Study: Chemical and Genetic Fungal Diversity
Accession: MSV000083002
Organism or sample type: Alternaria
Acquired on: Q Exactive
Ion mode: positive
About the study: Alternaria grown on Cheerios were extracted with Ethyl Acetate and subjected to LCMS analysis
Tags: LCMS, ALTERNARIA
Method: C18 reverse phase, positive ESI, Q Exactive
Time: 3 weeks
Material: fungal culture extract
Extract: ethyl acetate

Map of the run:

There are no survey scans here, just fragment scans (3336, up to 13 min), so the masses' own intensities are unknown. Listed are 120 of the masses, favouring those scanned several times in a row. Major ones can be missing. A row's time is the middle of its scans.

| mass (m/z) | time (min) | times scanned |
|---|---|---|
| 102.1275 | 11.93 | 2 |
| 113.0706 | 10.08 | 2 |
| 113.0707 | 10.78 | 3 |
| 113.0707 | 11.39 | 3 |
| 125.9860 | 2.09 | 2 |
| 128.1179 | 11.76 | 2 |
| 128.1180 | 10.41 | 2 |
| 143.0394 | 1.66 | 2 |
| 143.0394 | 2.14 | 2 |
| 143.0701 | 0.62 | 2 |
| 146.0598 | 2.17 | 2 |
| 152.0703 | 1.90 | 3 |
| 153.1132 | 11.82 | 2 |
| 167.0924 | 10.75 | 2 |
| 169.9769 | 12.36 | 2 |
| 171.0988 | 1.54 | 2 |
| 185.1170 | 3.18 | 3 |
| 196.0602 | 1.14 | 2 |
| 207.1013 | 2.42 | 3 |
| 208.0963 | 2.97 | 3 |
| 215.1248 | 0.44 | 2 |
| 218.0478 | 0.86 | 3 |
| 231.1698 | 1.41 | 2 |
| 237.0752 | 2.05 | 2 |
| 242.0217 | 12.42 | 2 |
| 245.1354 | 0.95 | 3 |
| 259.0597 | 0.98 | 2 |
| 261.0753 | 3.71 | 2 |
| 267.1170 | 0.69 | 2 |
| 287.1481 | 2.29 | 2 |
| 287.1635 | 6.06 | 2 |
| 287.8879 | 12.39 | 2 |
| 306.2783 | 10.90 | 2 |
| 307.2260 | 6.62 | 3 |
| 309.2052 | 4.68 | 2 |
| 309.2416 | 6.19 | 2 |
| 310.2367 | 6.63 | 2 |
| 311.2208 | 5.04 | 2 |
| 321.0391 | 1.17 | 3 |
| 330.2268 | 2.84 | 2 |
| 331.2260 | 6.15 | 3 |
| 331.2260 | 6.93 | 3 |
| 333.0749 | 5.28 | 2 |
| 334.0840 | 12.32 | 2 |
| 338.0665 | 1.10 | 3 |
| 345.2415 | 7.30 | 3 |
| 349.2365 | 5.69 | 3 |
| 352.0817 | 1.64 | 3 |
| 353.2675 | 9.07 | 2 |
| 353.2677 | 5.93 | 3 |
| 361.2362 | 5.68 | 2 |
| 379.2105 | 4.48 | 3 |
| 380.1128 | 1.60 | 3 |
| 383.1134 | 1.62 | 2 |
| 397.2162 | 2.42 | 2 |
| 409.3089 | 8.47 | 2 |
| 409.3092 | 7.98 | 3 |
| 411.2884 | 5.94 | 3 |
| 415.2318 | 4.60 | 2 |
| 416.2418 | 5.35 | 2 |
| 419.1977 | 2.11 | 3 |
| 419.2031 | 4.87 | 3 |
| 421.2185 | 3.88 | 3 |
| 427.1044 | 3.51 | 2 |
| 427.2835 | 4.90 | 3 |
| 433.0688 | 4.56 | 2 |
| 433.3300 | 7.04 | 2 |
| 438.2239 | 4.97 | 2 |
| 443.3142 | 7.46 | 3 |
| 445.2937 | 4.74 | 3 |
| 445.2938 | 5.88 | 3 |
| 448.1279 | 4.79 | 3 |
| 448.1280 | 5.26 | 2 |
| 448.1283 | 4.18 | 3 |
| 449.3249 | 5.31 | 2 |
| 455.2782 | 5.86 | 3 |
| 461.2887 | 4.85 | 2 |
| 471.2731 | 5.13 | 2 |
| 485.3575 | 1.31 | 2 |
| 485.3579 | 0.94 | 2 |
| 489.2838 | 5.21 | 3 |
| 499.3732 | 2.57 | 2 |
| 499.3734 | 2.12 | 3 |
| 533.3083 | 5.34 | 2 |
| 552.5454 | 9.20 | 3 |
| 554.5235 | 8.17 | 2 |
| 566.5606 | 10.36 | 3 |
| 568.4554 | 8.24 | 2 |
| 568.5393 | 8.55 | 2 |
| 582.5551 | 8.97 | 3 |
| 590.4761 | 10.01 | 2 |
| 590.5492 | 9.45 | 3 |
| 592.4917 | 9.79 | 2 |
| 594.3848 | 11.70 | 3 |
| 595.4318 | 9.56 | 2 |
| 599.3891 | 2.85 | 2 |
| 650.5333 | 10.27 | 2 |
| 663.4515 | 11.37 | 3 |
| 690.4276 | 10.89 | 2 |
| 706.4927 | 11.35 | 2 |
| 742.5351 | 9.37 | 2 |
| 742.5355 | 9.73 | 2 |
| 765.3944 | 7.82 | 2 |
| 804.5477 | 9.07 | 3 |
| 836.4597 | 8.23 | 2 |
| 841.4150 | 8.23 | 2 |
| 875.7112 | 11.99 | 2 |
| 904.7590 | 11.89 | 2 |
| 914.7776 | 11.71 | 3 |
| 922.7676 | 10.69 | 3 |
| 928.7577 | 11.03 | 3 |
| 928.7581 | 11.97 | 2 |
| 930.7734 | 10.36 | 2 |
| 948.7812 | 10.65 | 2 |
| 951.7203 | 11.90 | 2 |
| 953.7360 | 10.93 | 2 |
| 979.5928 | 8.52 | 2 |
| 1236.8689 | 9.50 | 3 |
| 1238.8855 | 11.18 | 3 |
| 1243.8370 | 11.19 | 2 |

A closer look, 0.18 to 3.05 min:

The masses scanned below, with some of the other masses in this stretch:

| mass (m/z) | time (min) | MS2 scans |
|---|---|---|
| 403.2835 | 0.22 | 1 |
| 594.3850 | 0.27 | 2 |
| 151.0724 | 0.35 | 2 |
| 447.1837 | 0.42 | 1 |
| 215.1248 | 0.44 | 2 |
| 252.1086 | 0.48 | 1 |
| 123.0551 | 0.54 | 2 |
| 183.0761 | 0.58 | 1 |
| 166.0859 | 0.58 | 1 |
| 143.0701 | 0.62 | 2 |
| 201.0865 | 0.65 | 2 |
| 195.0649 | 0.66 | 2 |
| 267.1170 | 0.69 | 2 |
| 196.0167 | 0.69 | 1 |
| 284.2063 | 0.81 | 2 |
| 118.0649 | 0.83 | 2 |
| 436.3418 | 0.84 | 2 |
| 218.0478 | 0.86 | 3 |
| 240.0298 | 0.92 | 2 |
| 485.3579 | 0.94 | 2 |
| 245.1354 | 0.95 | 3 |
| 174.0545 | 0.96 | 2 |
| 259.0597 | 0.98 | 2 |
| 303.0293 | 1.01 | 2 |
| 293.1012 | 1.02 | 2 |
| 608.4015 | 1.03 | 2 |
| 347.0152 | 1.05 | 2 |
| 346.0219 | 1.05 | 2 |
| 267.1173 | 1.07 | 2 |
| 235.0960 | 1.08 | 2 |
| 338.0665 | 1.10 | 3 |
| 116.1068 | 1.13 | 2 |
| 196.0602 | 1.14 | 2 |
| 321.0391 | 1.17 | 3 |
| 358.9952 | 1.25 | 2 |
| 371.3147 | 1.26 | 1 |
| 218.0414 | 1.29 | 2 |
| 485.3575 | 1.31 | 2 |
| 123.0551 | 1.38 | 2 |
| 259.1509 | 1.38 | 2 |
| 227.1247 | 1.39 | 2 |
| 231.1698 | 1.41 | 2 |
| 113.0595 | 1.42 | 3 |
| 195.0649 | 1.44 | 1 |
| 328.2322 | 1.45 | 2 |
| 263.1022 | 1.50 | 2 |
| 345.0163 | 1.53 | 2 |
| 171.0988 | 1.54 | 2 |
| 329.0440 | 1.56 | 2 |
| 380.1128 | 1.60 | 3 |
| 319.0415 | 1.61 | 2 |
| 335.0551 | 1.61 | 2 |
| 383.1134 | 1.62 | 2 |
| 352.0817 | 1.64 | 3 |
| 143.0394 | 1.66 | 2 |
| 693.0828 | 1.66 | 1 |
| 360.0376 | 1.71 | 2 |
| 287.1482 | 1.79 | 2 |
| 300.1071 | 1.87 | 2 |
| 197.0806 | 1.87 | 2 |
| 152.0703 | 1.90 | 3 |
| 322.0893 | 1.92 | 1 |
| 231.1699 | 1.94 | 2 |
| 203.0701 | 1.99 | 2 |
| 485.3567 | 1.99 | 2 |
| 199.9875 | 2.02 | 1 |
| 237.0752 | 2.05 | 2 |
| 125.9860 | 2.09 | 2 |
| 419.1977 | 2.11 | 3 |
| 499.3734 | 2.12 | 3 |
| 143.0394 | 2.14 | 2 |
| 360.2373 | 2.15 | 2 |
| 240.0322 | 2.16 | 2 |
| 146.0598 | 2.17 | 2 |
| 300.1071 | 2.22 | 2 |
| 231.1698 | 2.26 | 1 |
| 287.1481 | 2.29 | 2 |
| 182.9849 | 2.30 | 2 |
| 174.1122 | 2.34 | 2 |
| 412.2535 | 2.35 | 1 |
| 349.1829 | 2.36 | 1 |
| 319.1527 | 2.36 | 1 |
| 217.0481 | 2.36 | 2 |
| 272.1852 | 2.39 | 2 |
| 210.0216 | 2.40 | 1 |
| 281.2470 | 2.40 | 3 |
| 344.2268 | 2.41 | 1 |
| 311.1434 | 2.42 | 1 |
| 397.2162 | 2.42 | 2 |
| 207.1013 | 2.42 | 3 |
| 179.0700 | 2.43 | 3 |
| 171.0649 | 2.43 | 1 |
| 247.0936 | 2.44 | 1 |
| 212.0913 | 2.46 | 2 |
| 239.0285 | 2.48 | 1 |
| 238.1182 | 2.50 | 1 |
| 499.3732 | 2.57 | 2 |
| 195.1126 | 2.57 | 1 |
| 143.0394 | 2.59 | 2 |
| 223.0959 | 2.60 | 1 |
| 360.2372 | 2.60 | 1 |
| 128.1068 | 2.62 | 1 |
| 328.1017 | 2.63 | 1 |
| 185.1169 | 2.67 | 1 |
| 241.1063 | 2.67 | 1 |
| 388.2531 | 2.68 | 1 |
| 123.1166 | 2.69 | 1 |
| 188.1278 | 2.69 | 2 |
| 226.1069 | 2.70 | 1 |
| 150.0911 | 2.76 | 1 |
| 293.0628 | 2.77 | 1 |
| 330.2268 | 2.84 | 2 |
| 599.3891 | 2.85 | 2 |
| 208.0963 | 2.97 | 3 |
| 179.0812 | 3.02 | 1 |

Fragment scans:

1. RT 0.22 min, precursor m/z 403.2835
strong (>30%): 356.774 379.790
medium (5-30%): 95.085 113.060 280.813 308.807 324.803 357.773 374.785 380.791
Ion formula C25H39O4+; adduct and structure open. This scan alone may not settle the call. Some main peaks are unassigned, so the spectrum may be mixed.

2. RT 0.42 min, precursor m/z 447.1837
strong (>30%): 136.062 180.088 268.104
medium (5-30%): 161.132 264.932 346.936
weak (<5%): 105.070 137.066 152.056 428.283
Fragments with one fitting formula: 161.132 C12H17+, 136.062 C5H6N5+. Often a marker: 136.062 (protonated adenine); isomers are possible.

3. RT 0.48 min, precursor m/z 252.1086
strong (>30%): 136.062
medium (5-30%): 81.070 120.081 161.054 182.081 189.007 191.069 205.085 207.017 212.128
[M+H]+ of C10H13N5O3; probably Deoxyadenosine, Nc1ncnc2c1ncn2C1CC(O)C(CO)O1 or a near isomer. Estimated probability 0.81.
Possible structures for C10H13N5O3 [M+H]+ (probability): Deoxyadenosine, Nc1ncnc2c1ncn2C1CC(O)C(CO)O1 (0.46) | cordycepin, Nc1ncnc2c1ncn2C1OC(CO)CC1O (0.03) | Oxetanocin A, Nc1ncnc2c1ncn2C1OC(CO)C1CO (0.03) | something else (0.48)
Peaks: 136.062 C5H6N5+ | 120.081 C8H10N+ | 81.070 C6H9+

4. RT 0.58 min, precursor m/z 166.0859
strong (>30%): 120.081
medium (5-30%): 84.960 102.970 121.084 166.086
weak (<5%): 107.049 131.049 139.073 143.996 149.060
Tentatively Phenylalanine, NC(Cc1ccccc1)C(=O)O (C9H11NO2, [M+H]+). Estimated probability 0.61.
Possible structures for C9H11NO2 [M+H]+ (probability): Phenylalanine, NC(Cc1ccccc1)C(=O)O (0.61) | something else (0.39)
Peaks: 166.086 precursor | 120.081 C8H10N+

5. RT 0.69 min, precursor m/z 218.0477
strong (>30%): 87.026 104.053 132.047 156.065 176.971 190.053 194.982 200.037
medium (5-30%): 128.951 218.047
Best ion formula, uncertain: C8H12NO4S+. Estimated probability 0.78.
Peaks: 218.047 precursor | 200.037 C8H10NO3S+ | 190.053 C7H12NO3S+ | 156.065 C7H10NO3+ | 132.047 C5H10NOS+ | 104.053 C4H10NS+ | 87.026 C4H7S+

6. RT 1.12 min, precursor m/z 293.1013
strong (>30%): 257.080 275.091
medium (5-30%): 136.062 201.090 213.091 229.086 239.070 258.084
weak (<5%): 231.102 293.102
[M+H]+ of C15H16O6. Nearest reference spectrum Altenuene, OC1CC2(C)OC(=O)c3c(O)cc(OC)cc3C2=CC1O; the fit is partial, so an isomer is as likely.
Peaks: 293.102 precursor | 275.091 C15H15O5+ | 257.080 C15H13O4+ | 239.070 C15H11O3+ | 231.102 C14H15O3+ | 229.086 C14H13O3+ | 213.091 C14H13O2+ | 201.090 C13H13O2+

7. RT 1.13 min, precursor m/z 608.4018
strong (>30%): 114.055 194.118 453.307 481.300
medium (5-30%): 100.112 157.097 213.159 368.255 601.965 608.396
Ion C31H54N5O7+, likely [M+H]+ of C31H53N5O7; structure open. Estimated probability 0.99.
Possible structures for C31H53N5O7 [M+H]+ (probability): CCC(C)C1N=C(O)C2CCCN2C(=O)C(CC(C)C)OC(=O)CCN=C(O)C(C)N(C)C(=O)C(C(C)CC)N(C)C1=O (0.07) | CCC(C)C1NC(=O)C2CCCN2C(=O)C(C(C)CC)OC(=O)CCNC(=O)C(C)N(C)C(=O)C(C(C)CC)N(C)C1=O (0.06) | something else (0.87)
Peaks: 608.396 precursor | 481.300 C24H41N4O6+ | 453.307 C23H41N4O5+ | 368.255 C19H34N3O4+ | 213.159 C11H21N2O2+ | 194.118 C11H16NO2+ | 157.097 C7H13N2O2+ | 114.055 C5H8NO2+ | 100.112 C6H14N+

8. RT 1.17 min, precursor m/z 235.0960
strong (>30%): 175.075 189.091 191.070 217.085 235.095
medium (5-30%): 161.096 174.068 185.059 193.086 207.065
Ion formula C13H15O4+; adduct and structure open. Estimated probability 1.00.
Peaks: 235.095 precursor | 217.085 C13H13O3+ | 207.065 C11H11O4+ | 193.086 C11H13O3+ | 191.070 C11H11O3+ | 189.091 C12H13O2+ | 185.059 C12H9O2+ | 175.075 C11H11O2+ | 161.096 C11H13O+

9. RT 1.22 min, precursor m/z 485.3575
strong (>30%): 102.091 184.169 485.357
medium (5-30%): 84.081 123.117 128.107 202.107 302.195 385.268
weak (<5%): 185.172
Ion C26H49N2O6+, likely [M+H]+ of C26H48N2O6; structure open. Estimated probability 0.98. Class: Piperidines.
Possible structures for C26H48N2O6 [M+H]+ (probability): CC1(C)CC(OC(=O)CCC(=O)OC2CC(C)(C)N(CCO)C(C)(C)C2)CC(C)(C)N1CCO (0.49) | CCON1C(C)(C)CC(OC(=O)CCC(=O)OC2CC(C)(C)N(OCC)C(C)(C)C2)CC1(C)C (0.05) | something else (0.46)
Peaks: 485.357 precursor | 385.268 C20H37N2O5+ | 302.195 C15H28NO5+ | 202.107 C9H16NO4+ | 184.169 C11H22NO+ | 128.107 C7H14NO+ | 123.117 C9H15+ | 102.091 C5H12NO+ | 84.081 C5H10N+

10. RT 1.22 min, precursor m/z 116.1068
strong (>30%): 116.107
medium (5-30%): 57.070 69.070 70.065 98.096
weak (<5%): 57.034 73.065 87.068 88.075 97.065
Ion formula C6H14NO+; adduct and structure open. Estimated probability 1.00.
Peaks: 116.107 precursor | 98.096 C6H12N+ | 88.075 C4H10NO+ | 73.065 C4H9O+ | 70.065 C4H8N+ | 69.070 C5H9+ | 57.070 C4H9+ | 57.034 C3H5O+

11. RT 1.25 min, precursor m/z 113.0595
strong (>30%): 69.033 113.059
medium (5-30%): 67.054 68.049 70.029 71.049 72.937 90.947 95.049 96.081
Ion formula C6H9O2+; adduct and structure open. Possibly formed in the source. Estimated probability 1.00.
Peaks: 113.059 precursor | 95.049 C6H7O+ | 71.049 C4H7O+ | 69.033 C4H5O+ | 67.054 C5H7+

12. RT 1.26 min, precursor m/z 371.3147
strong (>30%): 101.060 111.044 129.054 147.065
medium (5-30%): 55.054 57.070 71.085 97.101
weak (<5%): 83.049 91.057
Putatively Di(2-ethylhexyl) adipate (C22H42O4, [M+H]+): CCCCC(CC)COC(=O)CCCCC(=O)OCC(CC)CCCC.
Peaks: 147.065 C6H11O4+ | 129.054 C6H9O3+ | 111.044 C6H7O2+ | 101.060 C5H9O2+ | 71.085 C5H11+ | 57.070 C4H9+ | 55.054 C4H7+

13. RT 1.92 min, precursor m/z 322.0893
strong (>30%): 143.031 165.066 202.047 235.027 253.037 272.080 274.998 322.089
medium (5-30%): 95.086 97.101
Ion C13H17NNaO7+, likely [M+Na]+ of C13H17NO7; structure open.

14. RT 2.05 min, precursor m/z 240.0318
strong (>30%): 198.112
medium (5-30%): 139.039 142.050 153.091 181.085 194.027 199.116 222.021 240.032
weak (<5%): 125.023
Neutral losses: H2O to 222.021, CH2O2 to 194.027. Fragments with one fitting formula: 142.050 C6H8NO3+, 139.039 C7H7O3+.

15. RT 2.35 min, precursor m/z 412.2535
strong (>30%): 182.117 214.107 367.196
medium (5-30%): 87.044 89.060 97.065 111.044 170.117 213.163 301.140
Neutral losses: C2H7N to 367.196. Fragments with one fitting formula: 170.117 C9H16NO2+, 111.044 C6H7O2+, 97.065 C6H9O+, 89.060 C4H9O2+, 87.044 C4H7O2+. Formula candidates: C18H38NO9+, score 0.50.

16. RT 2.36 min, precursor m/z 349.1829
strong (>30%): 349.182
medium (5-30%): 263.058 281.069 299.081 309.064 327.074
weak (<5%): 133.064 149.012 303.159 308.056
Best ion formula, uncertain: C14H30NaO8+. This ion alone may not settle the call.

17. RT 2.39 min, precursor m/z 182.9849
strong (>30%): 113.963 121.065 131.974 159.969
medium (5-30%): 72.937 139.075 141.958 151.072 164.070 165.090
Reads as iron adduct ion (FeC5H7N2O2+). This scan alone may not settle the call. Estimated probability 0.92.

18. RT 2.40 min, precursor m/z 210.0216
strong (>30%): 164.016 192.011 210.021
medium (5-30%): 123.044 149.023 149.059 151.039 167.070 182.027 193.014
Ion C9H8NO3S+, likely [M+H]+ of C9H7NO3S; structure open. Estimated probability 0.80.
Peaks: 210.021 precursor | 192.011 C9H6NO2S+ | 182.027 C8H8NO2S+ | 164.016 C8H6NOS+ | 151.039 C8H7O3+ | 149.023 C8H5O3+ | 123.044 C7H7O2+

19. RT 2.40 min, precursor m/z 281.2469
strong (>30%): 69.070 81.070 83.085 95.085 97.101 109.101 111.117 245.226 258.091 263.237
Ion formula C18H33O2+; adduct and structure open. Estimated probability 1.00.
Peaks: 263.237 C18H31O+ | 245.226 C18H29+ | 111.117 C8H15+ | 109.101 C8H13+ | 97.101 C7H13+ | 95.085 C7H11+ | 83.085 C6H11+ | 81.070 C6H9+ | 69.070 C5H9+

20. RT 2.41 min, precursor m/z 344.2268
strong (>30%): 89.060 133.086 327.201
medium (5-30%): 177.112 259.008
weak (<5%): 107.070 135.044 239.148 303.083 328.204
[M+NH4]+ of C14H30O8: heptaethylene glycol, OCCOCCOCCOCCOCCOCCOCCO. Estimated probability 0.96.
Possible structures for C14H30O8 [M+NH4]+ (probability): heptaethylene glycol, OCCOCCOCCOCCOCCOCCOCCO (0.96) | something else (0.04)
Peaks: 327.201 C14H31O8+ | 177.112 C8H17O4+ | 133.086 C6H13O3+ | 89.060 C4H9O2+

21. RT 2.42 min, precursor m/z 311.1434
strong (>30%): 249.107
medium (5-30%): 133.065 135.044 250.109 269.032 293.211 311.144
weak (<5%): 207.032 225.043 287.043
Ion C10H20N6NaO4+, likely [M+Na]+ of C10H20N6O4; structure open. Estimated probability 0.89. Class: Organooxygen compounds. This ion alone may not settle the call.
Peaks: 311.144 precursor | 249.107 C8H14N6NaO2+

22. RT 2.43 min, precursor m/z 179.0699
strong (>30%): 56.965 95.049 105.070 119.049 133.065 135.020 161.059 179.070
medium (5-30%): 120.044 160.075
Ion C10H11O3+, likely [M+H]+ of C10H10O3; structure open. Estimated probability 0.75.
Possible structures for C10H10O3 [M+H]+ (probability): Trichopyranone A, CCC(=O)C=Cc1cccc(=O)o1 (0.04) | 3-(2-hydroxy-4-methoxyphenyl)prop-2-enal, COc1ccc(C=CC=O)c(O)c1 (0.03) | 2-hydroxy-2,6-dimethylbenzofuran-3(2H)-one, Cc1ccc2c(c1)OC(C)(O)C2=O (0.03) | something else (0.90)
Peaks: 179.070 precursor | 161.059 C10H9O2+ | 133.065 C9H9O+ | 119.049 C8H7O+ | 105.070 C8H9+ | 95.049 C6H7O+

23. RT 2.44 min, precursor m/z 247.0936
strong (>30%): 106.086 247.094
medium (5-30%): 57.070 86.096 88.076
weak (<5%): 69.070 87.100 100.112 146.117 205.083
Best ion formula, uncertain: C12H16NaO4+. Some main peaks are unassigned, so the spectrum may be mixed.

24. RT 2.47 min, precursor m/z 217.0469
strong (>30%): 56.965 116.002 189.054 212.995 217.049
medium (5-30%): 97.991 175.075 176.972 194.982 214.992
Unknown.

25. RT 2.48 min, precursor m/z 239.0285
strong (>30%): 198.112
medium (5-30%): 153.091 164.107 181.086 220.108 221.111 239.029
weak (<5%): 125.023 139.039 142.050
Not annotated.

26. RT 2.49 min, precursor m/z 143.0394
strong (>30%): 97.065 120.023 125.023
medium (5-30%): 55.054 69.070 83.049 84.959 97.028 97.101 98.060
Fragments with one fitting formula: 98.060 C5H8NO+, 97.065 C6H9O+, 83.049 C5H7O+, 69.070 C5H9+.

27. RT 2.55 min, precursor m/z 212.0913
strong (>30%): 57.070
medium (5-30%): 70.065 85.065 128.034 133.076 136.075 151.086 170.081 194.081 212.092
Ion formula C10H14NO4+; adduct and structure open. Estimated probability 1.00.
Peaks: 212.092 precursor | 194.081 C10H12NO3+ | 170.081 C8H12NO3+ | 136.075 C8H10NO+ | 128.034 C5H6NO3+ | 85.065 C5H9O+ | 70.065 C4H8N+ | 57.070 C4H9+

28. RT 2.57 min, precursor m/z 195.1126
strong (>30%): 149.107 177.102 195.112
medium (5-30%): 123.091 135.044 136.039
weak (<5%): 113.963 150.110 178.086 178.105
Ion formula C10H15N2O2+; adduct and structure open. Estimated probability 0.99.
Possible structures for C10H14N2O2 [M+H]+ (probability): 3-ethyl-4-(1H-imidazol-5-ylmethyl)oxolan-2-one, CCC1C(=O)OCC1Cc1cnc[nH]1 (0.11) | Laccarin, CC(O)=C1C(O)=NC2C1=NCCC2C (0.07) | 3-(4,5,6,7-tetrahydro-1H-benzimidazol-2-yl)propanoic acid, O=C(O)CCc1nc2c([nH]1)CCCC2 (0.04) | something else (0.78)
Peaks: 195.112 precursor | 178.086 C10H12NO2+ | 177.102 C10H13N2O+ | 149.107 C9H13N2+ | 136.039 C7H6NO2+ | 135.044 C8H7O2+ | 123.091 C7H11N2+

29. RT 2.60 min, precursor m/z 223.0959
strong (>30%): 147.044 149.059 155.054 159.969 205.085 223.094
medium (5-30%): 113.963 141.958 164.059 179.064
Ion C12H15O4+, likely [M+H]+ of C12H14O4; structure open. Estimated probability 0.96.
Peaks: 223.094 precursor | 205.085 C12H13O3+ | 149.059 C9H9O2+ | 147.044 C9H7O2+

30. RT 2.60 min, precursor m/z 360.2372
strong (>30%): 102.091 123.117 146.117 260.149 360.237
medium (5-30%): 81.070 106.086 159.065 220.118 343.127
Ion C18H34NO6+, likely [M+H]+ of C18H33NO6; structure open. Estimated probability 0.96.
Possible structures for C18H33NO6 [M+H]+ (probability): COC(=O)CCC(=O)OC1CC(C)(C)N(OCC(C)(C)O)C(C)(C)C1 (0.04) | CC(C)(O)CON1C(C)(C)CC(OC(=O)CCCC(=O)O)CC1(C)C (0.03) | CC1(C)CC(O)CC(C)(C)N1CCOCCOC(=O)CCCC(=O)O (in silico) (0.03) | something else (0.90)
Peaks: 360.237 precursor | 260.149 C12H22NO5+ | 220.118 C9H18NO5+ | 159.065 C7H11O4+ | 146.117 C7H16NO2+ | 123.117 C9H15+ | 106.086 C4H12NO2+ | 102.091 C5H12NO+ | 81.070 C6H9+

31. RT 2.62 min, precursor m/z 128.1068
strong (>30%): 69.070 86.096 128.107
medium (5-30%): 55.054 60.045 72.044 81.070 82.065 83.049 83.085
Ion formula C7H14NO+; adduct and structure open. Possibly formed in the source. Estimated probability 1.00.
Peaks: 128.107 precursor | 86.096 C5H12N+ | 83.085 C6H11+ | 83.049 C5H7O+ | 82.065 C5H8N+ | 81.070 C6H9+ | 72.044 C3H6NO+ | 69.070 C5H9+ | 60.045 C2H6NO+ | 55.054 C4H7+

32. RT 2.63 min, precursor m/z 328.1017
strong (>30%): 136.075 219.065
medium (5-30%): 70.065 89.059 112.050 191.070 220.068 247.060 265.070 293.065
Ion formula C14H18NO8+; adduct and structure open. Estimated probability 1.00.
Peaks: 293.065 C14H13O7+ | 265.070 C13H13O6+ | 247.060 C13H11O5+ | 219.065 C12H11O4+ | 191.070 C11H11O3+ | 89.059 C4H9O2+

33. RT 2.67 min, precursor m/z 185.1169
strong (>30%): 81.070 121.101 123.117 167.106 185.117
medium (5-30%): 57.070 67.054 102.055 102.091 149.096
Ion C10H17O3+, likely [M+H]+ of C10H16O3; structure open. Estimated probability 0.93.
Peaks: 185.117 precursor | 167.106 C10H15O2+ | 149.096 C10H13O+ | 123.117 C9H15+ | 81.070 C6H9+ | 67.054 C5H7+ | 57.070 C4H9+

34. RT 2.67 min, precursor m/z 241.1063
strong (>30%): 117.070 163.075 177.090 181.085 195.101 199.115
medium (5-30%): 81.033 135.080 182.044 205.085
Ion C12H17O5+, likely [M+H]+ of C12H16O5; structure open. Estimated probability 0.91.
Possible structures for C12H16O5 [M+H]+ (probability): 2-carboxyethyl-5-furanpentanoic acid, O=C(O)CCCCc1ccc(CCC(=O)O)o1 (0.18) | 3-methyl-5-carboxypropyl-2-furanpropanoic acid, Cc1cc(CCCC(=O)O)oc1CCC(=O)O (0.04) | something else (0.78)
Peaks: 205.085 C12H13O3+ | 195.101 C11H15O3+ | 181.085 C10H13O3+ | 177.090 C11H13O2+ | 163.075 C10H11O2+ | 135.080 C9H11O+ | 117.070 C9H9+ | 81.033 C5H5O+

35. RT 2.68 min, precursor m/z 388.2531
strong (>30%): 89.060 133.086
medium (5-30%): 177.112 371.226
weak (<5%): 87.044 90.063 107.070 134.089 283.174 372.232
[M+NH4]+ of C16H34O9: Octaethylene glycol, OCCOCCOCCOCCOCCOCCOCCOCCO. Estimated probability 0.90. Class: Organooxygen compounds.
Possible structures for C16H34O9 [M+NH4]+ (probability): Octaethylene glycol, OCCOCCOCCOCCOCCOCCOCCOCCO (0.90) | something else (0.10)
Peaks: 371.226 C16H35O9+ | 177.112 C8H17O4+ | 133.086 C6H13O3+ | 89.060 C4H9O2+

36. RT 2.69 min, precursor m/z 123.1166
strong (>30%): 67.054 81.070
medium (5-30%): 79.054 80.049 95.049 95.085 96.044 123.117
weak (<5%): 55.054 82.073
Ion formula C9H15+; adduct and structure open. Estimated probability 1.00.
Peaks: 123.117 precursor | 95.085 C7H11+ | 81.070 C6H9+ | 79.054 C6H7+ | 67.054 C5H7+

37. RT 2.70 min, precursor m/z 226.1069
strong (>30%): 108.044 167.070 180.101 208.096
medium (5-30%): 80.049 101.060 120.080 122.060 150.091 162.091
Ion C11H16NO4+, likely [M+H]+ of C11H15NO4; structure open. Estimated probability 0.99.
Possible structures for C11H15NO4 [M+H]+ (probability): 5-[2-formyl-5-(hydroxymethyl)pyrrol-1-yl]pentanoic acid, O=Cc1ccc(CO)n1CCCCC(=O)O (in silico) (0.11) | something else (0.89)
Peaks: 208.096 C11H14NO3+ | 180.101 C10H14NO2+ | 167.070 C9H11O3+ | 162.091 C10H12NO+ | 150.091 C9H12NO+ | 122.060 C7H8NO+ | 120.080 C8H10N+ | 108.044 C6H6NO+ | 101.060 C5H9O2+ | 80.049 C5H6N+

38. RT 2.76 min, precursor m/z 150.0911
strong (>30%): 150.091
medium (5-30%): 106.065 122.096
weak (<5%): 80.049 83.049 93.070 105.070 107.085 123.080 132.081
Ion formula C9H12NO+; adduct and structure open. Estimated probability 0.99.
Peaks: 150.091 precursor | 132.081 C9H10N+ | 123.080 C8H11O+ | 122.096 C8H12N+ | 107.085 C8H11+ | 106.065 C7H8N+ | 105.070 C8H9+ | 93.070 C7H9+ | 83.049 C5H7O+ | 80.049 C5H6N+

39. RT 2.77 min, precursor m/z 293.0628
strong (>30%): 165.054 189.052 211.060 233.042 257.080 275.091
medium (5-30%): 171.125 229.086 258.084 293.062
Best ion formula, uncertain: C12H14NaO7+. Estimated probability 0.63.
Peaks: 293.062 precursor | 233.042 C10H10NaO5+ | 211.060 C10H11O5+ | 189.052 C9H10NaO3+ | 165.054 C9H9O3+

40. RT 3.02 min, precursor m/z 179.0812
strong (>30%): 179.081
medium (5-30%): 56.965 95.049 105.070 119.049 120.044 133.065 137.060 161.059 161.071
Ion formula C9H11N2O2+; adduct and structure open. Estimated probability 1.00.
Peaks: 179.081 precursor | 161.071 C9H9N2O+ | 137.060 C8H9O2+ | 120.044 C7H6NO+ | 119.049 C8H7O+ | 105.070 C8H9+ | 95.049 C6H7O+

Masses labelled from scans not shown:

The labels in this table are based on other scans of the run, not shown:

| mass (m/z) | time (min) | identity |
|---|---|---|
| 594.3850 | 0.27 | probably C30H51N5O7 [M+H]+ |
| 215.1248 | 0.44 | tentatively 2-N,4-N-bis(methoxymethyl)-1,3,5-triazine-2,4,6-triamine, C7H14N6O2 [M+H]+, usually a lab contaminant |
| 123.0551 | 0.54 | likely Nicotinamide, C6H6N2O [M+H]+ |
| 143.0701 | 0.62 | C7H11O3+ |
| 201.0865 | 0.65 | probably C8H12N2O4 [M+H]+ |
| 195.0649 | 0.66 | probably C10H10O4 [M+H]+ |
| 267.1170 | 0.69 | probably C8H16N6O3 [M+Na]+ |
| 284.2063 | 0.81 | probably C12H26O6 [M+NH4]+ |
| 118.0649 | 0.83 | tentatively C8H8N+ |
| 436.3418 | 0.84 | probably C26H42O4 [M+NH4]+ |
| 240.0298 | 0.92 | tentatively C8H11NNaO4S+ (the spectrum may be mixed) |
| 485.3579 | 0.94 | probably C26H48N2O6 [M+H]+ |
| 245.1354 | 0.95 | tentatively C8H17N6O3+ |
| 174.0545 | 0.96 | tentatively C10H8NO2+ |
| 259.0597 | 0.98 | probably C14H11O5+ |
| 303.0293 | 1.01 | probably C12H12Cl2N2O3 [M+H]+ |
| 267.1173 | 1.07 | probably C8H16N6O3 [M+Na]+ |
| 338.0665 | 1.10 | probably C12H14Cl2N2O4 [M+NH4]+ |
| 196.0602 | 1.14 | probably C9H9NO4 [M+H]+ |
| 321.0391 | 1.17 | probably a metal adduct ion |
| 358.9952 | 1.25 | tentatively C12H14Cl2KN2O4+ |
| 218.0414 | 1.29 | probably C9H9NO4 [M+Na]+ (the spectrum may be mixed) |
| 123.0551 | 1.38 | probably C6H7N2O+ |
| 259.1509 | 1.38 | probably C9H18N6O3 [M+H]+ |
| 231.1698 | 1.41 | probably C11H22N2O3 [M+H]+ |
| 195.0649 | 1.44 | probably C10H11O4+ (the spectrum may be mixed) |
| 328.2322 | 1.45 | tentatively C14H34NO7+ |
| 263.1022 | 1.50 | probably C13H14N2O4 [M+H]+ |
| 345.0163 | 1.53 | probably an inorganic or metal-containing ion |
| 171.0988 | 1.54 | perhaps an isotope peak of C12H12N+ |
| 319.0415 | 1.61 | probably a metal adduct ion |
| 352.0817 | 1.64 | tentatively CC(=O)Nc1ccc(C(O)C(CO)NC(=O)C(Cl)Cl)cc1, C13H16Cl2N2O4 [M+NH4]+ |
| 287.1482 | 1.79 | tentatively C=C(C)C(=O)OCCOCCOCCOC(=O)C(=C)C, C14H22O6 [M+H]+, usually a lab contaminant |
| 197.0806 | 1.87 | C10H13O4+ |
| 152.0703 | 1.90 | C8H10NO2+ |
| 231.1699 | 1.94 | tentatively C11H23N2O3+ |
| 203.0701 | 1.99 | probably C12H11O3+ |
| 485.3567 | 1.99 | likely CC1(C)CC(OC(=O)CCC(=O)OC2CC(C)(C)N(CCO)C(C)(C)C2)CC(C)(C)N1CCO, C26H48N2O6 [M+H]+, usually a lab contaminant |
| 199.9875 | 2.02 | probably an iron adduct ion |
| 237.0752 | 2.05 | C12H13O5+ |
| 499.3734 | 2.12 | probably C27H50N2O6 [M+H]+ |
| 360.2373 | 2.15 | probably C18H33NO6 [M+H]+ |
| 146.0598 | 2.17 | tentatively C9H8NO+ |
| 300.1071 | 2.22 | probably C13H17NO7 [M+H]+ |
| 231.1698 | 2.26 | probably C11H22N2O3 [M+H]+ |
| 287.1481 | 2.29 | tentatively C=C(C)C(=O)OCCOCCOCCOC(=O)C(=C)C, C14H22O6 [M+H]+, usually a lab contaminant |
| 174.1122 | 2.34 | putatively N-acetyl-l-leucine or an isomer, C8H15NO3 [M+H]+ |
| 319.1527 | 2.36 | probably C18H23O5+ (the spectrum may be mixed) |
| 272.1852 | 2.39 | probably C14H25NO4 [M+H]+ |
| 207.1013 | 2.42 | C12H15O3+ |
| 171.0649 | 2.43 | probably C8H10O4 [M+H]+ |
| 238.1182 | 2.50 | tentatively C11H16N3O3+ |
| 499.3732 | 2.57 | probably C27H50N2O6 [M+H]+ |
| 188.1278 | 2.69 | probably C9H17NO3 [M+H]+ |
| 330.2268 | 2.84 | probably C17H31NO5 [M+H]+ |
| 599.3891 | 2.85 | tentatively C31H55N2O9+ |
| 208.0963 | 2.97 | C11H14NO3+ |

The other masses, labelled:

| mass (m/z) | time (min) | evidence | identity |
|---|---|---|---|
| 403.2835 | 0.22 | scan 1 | probably C25H39O4+ (the spectrum may be mixed) |
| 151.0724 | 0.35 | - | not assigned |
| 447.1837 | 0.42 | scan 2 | not assigned |
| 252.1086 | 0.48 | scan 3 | likely Deoxyadenosine or an isomer, C10H13N5O3 [M+H]+ |
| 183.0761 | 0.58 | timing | probably [M+H-H2O]+ of the molecule that gives 201.0865 (C8H12N2O4) |
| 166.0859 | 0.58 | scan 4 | tentatively Phenylalanine, C9H11NO2 [M+H]+ |
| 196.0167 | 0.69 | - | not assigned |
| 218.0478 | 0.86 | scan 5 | tentatively C8H12NO4S+ |
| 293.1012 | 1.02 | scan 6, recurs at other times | tentatively Altenuene or an isomer, C15H16O6 [M+H]+ (perhaps background, or a peak's tail) |
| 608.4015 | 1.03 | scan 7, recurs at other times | probably C31H53N5O7 [M+H]+ (perhaps background, or a peak's tail) |
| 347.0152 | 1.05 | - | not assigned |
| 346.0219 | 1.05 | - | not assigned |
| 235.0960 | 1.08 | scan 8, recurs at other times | C13H15O4+ (perhaps background, or a peak's tail) |
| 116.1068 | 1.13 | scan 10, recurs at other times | C6H14NO+ (perhaps background, or a peak's tail) |
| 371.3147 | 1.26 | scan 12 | putatively Di(2-ethylhexyl) adipate, C22H42O4 [M+H]+, usually a lab contaminant |
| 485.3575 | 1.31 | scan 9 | probably C26H48N2O6 [M+H]+ |
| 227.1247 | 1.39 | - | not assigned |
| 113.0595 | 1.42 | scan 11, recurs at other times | C6H9O2+ (perhaps background, or a peak's tail) |
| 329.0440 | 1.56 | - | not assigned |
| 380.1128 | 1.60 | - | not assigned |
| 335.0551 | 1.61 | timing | probably [M+H]+ of the molecule that gives 352.0817 (tentatively CC(=O)Nc1ccc(C(O)C(CO)NC(=O)C(Cl)Cl)cc1) |
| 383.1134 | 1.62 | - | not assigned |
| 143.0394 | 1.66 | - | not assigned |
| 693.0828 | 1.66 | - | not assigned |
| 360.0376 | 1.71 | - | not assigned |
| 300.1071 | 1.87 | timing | probably [M+H]+ of the molecule that gives 322.0893 (C13H17NO7) |
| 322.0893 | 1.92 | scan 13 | probably C13H17NO7 [M+Na]+ |
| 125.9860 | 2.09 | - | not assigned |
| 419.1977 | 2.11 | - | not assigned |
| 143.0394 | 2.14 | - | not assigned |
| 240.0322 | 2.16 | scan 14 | not assigned |
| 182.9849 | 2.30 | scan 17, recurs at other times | probably an iron adduct ion (perhaps background, or a peak's tail) |
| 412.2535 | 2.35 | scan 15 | not assigned |
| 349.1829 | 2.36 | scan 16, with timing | probably [M+Na]+ of the molecule that gives 344.2268 (heptaethylene glycol), usually a lab contaminant |
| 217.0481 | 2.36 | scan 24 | not assigned |
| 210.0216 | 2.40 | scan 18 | probably C9H7NO3S [M+H]+ |
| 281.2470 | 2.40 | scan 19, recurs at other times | C18H33O2+ (perhaps background, or a peak's tail) |
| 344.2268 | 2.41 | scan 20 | heptaethylene glycol, C14H30O8 [M+NH4]+, usually a lab contaminant |
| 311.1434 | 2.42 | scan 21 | probably C10H20N6O4 [M+Na]+ |
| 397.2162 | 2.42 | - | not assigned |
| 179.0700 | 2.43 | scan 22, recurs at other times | probably C10H10O3 [M+H]+ (perhaps background, or a peak's tail) |
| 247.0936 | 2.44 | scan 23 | tentatively C12H16NaO4+ (the spectrum may be mixed) |
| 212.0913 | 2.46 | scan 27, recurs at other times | C10H14NO4+ (perhaps background, or a peak's tail) |
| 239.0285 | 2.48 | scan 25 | not assigned |
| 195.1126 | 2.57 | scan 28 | C10H15N2O2+ |
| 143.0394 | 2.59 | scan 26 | not assigned |
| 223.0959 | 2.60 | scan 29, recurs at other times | probably C12H14O4 [M+H]+ (perhaps background, or a peak's tail) |
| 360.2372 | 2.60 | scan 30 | probably C18H33NO6 [M+H]+ |
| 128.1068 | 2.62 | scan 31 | C7H14NO+ |
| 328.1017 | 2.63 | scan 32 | C14H18NO8+ |
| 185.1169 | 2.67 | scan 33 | probably C10H16O3 [M+H]+ |
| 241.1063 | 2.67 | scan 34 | probably C12H16O5 [M+H]+ |
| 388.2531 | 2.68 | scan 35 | Octaethylene glycol, C16H34O9 [M+NH4]+, usually a lab contaminant |
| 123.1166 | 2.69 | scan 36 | C9H15+ |
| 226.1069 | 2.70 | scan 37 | probably C11H15NO4 [M+H]+ |
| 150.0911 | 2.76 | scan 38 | C9H12NO+ |
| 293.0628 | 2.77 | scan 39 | tentatively C12H14NaO7+ |
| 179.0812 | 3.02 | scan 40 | C9H11N2O2+ |

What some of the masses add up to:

- At 0.65 min, 2 masses probably come from one molecule, C8H12N2O4: 201.0865 [M+H]+ and 183.0761 [M+H-H2O]+.
- At 1.64 min, 2 masses probably come from one molecule, tentatively CC(=O)Nc1ccc(C(O)C(CO)NC(=O)C(Cl)Cl)cc1 (C13H16Cl2N2O4): 352.0817 [M+NH4]+ and 335.0551 [M+H]+.
- At 1.92 min, 2 masses probably come from one molecule, C13H17NO7: 322.0893 [M+Na]+ and 300.1071 [M+H]+.
- At 2.41 min, 2 masses probably come from one molecule, heptaethylene glycol (C14H30O8), usually a lab contaminant: 344.2268 [M+NH4]+ and 349.1829 [M+Na]+.